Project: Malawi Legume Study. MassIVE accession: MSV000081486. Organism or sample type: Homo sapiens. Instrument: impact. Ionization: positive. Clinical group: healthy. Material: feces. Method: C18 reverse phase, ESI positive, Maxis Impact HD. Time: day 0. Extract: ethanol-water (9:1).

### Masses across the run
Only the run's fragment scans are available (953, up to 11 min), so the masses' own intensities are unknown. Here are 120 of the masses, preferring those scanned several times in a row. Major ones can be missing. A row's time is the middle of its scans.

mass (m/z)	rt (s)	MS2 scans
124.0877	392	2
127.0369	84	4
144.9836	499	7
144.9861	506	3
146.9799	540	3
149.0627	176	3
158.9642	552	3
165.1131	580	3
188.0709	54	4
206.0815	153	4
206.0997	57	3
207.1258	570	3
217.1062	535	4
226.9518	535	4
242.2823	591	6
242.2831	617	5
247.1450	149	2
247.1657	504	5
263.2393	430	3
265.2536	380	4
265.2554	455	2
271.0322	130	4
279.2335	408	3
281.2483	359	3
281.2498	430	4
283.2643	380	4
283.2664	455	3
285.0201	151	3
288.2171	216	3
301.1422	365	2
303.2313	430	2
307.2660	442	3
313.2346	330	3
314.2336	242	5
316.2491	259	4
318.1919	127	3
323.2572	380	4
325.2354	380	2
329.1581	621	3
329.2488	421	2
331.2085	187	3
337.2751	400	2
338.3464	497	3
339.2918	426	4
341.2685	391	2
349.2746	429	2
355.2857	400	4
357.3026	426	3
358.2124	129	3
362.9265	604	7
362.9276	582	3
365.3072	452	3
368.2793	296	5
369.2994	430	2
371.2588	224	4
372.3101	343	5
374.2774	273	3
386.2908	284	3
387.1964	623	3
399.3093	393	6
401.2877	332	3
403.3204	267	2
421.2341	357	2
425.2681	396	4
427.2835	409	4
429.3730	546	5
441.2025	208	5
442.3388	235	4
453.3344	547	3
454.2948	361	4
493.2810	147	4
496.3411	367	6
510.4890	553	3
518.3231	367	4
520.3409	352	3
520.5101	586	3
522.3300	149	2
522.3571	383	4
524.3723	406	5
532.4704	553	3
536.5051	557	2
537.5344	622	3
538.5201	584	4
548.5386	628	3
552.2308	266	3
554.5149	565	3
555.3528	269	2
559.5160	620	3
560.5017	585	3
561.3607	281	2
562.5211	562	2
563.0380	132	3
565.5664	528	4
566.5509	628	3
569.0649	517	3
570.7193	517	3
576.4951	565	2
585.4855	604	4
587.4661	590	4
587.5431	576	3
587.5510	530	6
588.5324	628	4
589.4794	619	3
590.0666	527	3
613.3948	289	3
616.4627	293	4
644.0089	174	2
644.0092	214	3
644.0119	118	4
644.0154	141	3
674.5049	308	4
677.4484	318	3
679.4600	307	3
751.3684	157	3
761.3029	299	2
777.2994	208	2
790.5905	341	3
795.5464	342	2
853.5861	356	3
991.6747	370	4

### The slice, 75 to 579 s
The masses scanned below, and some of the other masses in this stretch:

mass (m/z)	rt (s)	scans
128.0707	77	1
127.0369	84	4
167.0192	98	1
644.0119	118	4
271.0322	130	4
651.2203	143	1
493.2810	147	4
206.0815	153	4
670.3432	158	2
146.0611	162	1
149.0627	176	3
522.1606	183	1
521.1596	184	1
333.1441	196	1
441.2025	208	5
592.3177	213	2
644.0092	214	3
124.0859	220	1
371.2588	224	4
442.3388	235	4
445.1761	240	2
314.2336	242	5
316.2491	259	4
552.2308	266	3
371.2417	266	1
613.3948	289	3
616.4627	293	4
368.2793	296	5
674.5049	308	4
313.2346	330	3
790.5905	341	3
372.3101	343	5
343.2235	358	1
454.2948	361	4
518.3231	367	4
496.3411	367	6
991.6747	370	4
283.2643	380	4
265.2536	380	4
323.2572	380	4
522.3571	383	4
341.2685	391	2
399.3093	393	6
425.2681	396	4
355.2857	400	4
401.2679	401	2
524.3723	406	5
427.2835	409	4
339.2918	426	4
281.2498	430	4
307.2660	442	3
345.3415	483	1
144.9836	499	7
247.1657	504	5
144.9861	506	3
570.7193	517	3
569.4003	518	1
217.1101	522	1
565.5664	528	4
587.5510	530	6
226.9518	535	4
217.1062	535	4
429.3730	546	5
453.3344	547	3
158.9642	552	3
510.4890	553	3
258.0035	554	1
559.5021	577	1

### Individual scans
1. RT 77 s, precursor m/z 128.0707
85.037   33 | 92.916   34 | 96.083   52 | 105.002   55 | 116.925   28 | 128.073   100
Ion formula C6H10NO2+; adduct and structure open.

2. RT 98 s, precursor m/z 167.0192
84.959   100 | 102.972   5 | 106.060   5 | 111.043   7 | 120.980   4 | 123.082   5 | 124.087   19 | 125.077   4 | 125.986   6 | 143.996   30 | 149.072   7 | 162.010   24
Reads as inorganic or metal-containing ion. Estimated probability 0.80.

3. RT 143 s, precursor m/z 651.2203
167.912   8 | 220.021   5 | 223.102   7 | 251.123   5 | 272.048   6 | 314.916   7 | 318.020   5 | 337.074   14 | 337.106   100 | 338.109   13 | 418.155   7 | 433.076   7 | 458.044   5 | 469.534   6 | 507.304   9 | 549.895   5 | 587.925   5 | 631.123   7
[2M+Na]+ of C18H18O5; a weak lead is Diethylene glycol dibenzoate, O=C(OCCOCCOC(=O)c1ccccc1)c1ccccc1 or something close to it. This ion alone may not settle the call. Estimated probability 0.55.

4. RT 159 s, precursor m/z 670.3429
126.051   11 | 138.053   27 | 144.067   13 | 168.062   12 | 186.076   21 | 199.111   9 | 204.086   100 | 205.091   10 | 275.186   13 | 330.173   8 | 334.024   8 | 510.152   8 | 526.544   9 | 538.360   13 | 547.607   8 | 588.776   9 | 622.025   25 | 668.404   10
Best ion formula, uncertain: C33H52NO13+. Estimated probability 0.53.
Fragment ions:
186.076 = C8H12NO4+
199.111 = C14H15O+
204.086 = C8H14NO5+
275.186 = C14H27O5+

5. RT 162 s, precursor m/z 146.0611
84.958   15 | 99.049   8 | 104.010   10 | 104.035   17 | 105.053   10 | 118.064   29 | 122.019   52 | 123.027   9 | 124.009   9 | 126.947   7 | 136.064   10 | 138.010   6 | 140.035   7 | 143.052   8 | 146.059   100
Best ion formula, uncertain: C9H8NO+. This scan alone may not settle the call.

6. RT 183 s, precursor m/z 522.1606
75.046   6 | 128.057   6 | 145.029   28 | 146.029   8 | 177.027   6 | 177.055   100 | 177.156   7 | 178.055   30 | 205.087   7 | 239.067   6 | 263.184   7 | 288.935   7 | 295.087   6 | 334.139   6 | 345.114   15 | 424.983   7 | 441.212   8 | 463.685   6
Best ion formula, uncertain: C24H29N2O9S+. What was isolated is the M+1 isotope of that ion. Estimated probability 0.53.

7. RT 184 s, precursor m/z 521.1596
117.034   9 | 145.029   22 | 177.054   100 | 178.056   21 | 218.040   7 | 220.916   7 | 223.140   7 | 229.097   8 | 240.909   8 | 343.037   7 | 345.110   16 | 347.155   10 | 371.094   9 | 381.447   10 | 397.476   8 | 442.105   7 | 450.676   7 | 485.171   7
C24H29N2O9S+; most likely C24H28N2O9S as [M+H]+. No structure assigned. This scan alone may not settle the call. Estimated probability 0.73.
Fragment ions:
117.034 = C8H5O+
145.029 = C9H5O2+
177.054 = C10H9O3+
229.097 = C13H13N2O2+
343.037 = C16H11N2O5S+

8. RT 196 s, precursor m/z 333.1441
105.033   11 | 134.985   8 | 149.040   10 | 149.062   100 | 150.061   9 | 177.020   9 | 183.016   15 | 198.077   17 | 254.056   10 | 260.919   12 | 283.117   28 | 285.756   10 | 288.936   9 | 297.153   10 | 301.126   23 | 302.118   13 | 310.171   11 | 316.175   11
Ion formula C17H21N2O5+; adduct and structure open. This scan alone may not settle the call. Much of the strong signal is not assigned to this ion.

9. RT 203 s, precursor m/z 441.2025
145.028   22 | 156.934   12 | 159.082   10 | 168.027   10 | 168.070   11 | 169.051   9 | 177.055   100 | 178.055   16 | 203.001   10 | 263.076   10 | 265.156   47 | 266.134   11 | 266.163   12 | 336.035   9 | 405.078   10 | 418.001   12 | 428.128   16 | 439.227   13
[M+H]+ of C24H28N2O6; probably Diferuloyl putrescine, COc1cc(C=CC(=O)NCCCCNC(=O)C=Cc2ccc(O)c(OC)c2)ccc1O or a near isomer. Estimated probability 0.74.
Ranked candidates for C24H28N2O6 [M+H]+:
Diferuloyl putrescine, COc1cc(C=CC(=O)NCCCCNC(=O)C=Cc2ccc(O)c(OC)c2)ccc1O 0.45
COc1ccc(C=CC(=O)NCCCCNC(=O)C=Cc2ccc(OC)c(O)c2)cc1O 0.11
other 0.44
Fragment ions:
145.028 = C9H5O2+
159.082 = C11H11O+
177.055 = C10H9O3+
265.156 = C14H21N2O3+

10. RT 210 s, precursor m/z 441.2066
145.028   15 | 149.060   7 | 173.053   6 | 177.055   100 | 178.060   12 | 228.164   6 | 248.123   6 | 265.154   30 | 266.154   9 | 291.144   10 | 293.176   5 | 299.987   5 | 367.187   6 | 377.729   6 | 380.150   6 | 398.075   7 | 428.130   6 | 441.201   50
Best ion formula, uncertain: C24H34KO5+. This scan alone may not settle the call. Estimated probability 0.73.
Fragment ions:
145.028 = C9H5O2+
149.060 = C9H9O2+
177.055 = C10H9O3+
293.176 = C17H25O4+
441.201 = C24H34KO5+ precursor

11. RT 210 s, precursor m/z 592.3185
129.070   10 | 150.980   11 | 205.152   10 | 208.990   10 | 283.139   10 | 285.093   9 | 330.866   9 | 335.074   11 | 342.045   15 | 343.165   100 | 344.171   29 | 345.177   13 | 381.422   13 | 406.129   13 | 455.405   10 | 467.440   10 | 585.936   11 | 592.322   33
Best ion formula, uncertain: C37H42N3O4+.

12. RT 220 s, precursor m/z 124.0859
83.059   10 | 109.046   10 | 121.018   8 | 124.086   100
Best ion formula, uncertain: C6H10N3+. This scan alone may not settle the call.

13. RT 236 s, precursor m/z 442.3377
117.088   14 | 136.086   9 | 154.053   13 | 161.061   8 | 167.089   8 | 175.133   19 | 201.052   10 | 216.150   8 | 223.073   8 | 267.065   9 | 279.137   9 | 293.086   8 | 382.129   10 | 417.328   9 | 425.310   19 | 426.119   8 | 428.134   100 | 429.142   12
Best ion formula, uncertain: C21H48NO8+. This scan alone may not settle the call. Much of the strong signal is not assigned to this ion.

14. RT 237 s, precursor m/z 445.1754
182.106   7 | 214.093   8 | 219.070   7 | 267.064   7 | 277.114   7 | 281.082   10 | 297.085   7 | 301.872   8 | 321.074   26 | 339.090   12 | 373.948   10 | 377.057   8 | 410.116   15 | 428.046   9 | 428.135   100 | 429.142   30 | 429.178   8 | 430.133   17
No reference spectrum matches. Ranked ion formulas (unconfirmed): C26H25N2O5+, score 0.10.

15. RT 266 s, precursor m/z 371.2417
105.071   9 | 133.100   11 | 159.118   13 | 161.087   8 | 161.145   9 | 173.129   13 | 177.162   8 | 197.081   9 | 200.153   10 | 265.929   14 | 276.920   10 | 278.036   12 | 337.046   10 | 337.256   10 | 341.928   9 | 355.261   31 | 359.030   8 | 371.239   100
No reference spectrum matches. Formula: undetermined. Losses from the precursor: H2S to 337.256. Small ions: 159.118 C12H15+, 105.071 C8H9+.

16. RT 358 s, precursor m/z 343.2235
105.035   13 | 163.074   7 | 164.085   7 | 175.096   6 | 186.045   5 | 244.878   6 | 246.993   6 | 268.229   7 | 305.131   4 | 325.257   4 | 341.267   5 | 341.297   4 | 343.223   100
Best ion formula, uncertain: C20H32NaO3+. This ion alone may not settle the call.

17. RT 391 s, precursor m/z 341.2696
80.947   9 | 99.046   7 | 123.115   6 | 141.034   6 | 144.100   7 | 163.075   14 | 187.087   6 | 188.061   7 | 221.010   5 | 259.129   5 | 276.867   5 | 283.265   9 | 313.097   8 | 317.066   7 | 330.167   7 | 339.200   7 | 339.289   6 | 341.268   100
Best ion formula, uncertain: C20H37O4+. This scan alone may not settle the call.

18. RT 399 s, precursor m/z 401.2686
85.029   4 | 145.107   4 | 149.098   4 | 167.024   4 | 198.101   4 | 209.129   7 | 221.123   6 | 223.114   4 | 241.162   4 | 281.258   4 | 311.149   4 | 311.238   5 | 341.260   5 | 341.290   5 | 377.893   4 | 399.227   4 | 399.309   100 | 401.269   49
Best ion formula, uncertain: C23H38NaO4+. This ion alone may not settle the call. Much of the strong signal is not assigned to this ion.

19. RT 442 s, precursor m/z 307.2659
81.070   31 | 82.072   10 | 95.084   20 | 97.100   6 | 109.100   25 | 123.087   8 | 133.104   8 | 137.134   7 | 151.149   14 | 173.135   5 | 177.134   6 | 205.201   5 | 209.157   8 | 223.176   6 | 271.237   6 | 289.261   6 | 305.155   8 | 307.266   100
Ion formula C20H35O2+; adduct and structure open. This scan alone may not settle the call.

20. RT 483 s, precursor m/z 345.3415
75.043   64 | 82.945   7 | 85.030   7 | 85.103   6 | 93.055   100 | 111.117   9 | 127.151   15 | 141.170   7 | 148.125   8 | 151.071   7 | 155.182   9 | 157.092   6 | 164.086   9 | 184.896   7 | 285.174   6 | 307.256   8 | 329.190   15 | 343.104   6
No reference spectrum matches. Formula: undetermined. Small ions: 111.117 C8H15+, 93.055 C3H9O3+, 75.043 C3H7O2+.

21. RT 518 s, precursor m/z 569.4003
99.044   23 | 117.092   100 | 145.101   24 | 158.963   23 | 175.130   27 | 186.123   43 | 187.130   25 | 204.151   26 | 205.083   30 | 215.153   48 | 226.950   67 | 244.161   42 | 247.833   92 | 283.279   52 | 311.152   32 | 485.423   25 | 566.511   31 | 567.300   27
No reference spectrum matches. Formula: undetermined. Small ions: 145.101 C11H13+, 117.092 C6H13O2+.

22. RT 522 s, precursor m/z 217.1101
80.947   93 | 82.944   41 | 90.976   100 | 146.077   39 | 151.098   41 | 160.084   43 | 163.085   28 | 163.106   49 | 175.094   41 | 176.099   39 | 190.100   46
Reads as inorganic or metal-containing ion. This scan alone may not settle the call. Estimated probability 0.59.

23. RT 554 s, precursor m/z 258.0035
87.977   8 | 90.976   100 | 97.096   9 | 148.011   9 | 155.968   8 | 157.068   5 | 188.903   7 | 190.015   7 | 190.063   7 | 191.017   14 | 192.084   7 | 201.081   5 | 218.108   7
Reads as inorganic or metal-containing ion. This scan alone may not settle the call. Estimated probability 0.73.

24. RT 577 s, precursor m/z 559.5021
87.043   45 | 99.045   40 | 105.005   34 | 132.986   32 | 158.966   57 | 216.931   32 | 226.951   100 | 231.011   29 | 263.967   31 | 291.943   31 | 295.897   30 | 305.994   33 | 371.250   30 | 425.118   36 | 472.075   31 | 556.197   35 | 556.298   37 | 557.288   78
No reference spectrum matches. Formula: undetermined. Small ions: 99.045 C5H7O2+, 87.043 C4H7O2+.

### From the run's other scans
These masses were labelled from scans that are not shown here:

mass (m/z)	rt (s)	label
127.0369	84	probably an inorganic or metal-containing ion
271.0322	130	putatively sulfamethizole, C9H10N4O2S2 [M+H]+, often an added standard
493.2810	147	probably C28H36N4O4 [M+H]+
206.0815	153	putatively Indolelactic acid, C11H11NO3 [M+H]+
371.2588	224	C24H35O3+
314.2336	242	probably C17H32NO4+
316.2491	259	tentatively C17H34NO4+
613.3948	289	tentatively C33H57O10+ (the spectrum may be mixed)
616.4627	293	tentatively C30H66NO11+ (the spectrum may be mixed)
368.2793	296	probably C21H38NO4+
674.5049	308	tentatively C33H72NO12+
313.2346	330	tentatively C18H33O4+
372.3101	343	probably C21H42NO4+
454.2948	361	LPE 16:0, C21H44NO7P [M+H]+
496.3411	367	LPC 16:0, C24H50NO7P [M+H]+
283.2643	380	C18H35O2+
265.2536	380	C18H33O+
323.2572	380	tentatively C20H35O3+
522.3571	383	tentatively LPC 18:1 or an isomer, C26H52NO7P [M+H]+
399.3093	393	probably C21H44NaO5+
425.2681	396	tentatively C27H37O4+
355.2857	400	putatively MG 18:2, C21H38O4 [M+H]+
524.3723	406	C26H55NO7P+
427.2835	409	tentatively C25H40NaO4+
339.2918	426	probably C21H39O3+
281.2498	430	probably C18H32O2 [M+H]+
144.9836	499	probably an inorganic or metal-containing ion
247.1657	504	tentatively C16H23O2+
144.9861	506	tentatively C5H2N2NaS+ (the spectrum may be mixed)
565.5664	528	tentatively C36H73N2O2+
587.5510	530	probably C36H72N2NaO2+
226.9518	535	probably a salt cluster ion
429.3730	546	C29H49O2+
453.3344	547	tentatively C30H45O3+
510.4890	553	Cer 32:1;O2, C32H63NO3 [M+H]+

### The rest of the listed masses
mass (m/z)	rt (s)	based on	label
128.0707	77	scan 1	probably C6H10NO2+
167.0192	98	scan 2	probably an inorganic or metal-containing ion
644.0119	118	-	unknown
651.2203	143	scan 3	tentatively Diethylene glycol dibenzoate or an isomer, C18H18O5 [2M+Na]+, usually a lab contaminant
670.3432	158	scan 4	tentatively C33H52NO13+
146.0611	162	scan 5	tentatively C9H8NO+
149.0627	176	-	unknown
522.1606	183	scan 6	perhaps an isotope peak of C24H29N2O9S+
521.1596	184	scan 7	probably C24H28N2O9S [M+H]+
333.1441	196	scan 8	probably C17H21N2O5+ (the spectrum may be mixed)
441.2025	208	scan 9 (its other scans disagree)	likely Diferuloyl putrescine or an isomer, C24H28N2O6 [M+H]+
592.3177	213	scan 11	tentatively C37H42N3O4+
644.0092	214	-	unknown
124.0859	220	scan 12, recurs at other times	tentatively C6H10N3+ (perhaps background, or a peak's tail)
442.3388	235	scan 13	tentatively C21H48NO8+ (the spectrum may be mixed)
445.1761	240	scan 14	unknown
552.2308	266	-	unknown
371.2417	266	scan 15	unknown
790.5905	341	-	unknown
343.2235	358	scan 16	tentatively C20H32NaO3+
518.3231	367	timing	probably [M+Na]+ of the molecule that gives 496.3411 (LPC 16:0)
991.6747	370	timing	probably [2M+H]+ of the molecule that gives 496.3411 (LPC 16:0)
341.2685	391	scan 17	tentatively C20H37O4+
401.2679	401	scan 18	tentatively C23H38NaO4+ (the spectrum may be mixed)
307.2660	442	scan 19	probably C20H35O2+
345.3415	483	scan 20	unknown
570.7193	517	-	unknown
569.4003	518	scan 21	unknown
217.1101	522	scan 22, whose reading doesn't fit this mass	unknown
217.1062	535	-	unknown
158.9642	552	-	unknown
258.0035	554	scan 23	probably an inorganic or metal-containing ion
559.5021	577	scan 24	unknown

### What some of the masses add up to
- At 367 s, 3 masses probably come from one molecule, LPC 16:0 (C24H50NO7P): 496.3411 [M+H]+, 518.3231 [M+Na]+ and 991.6747 [2M+H]+.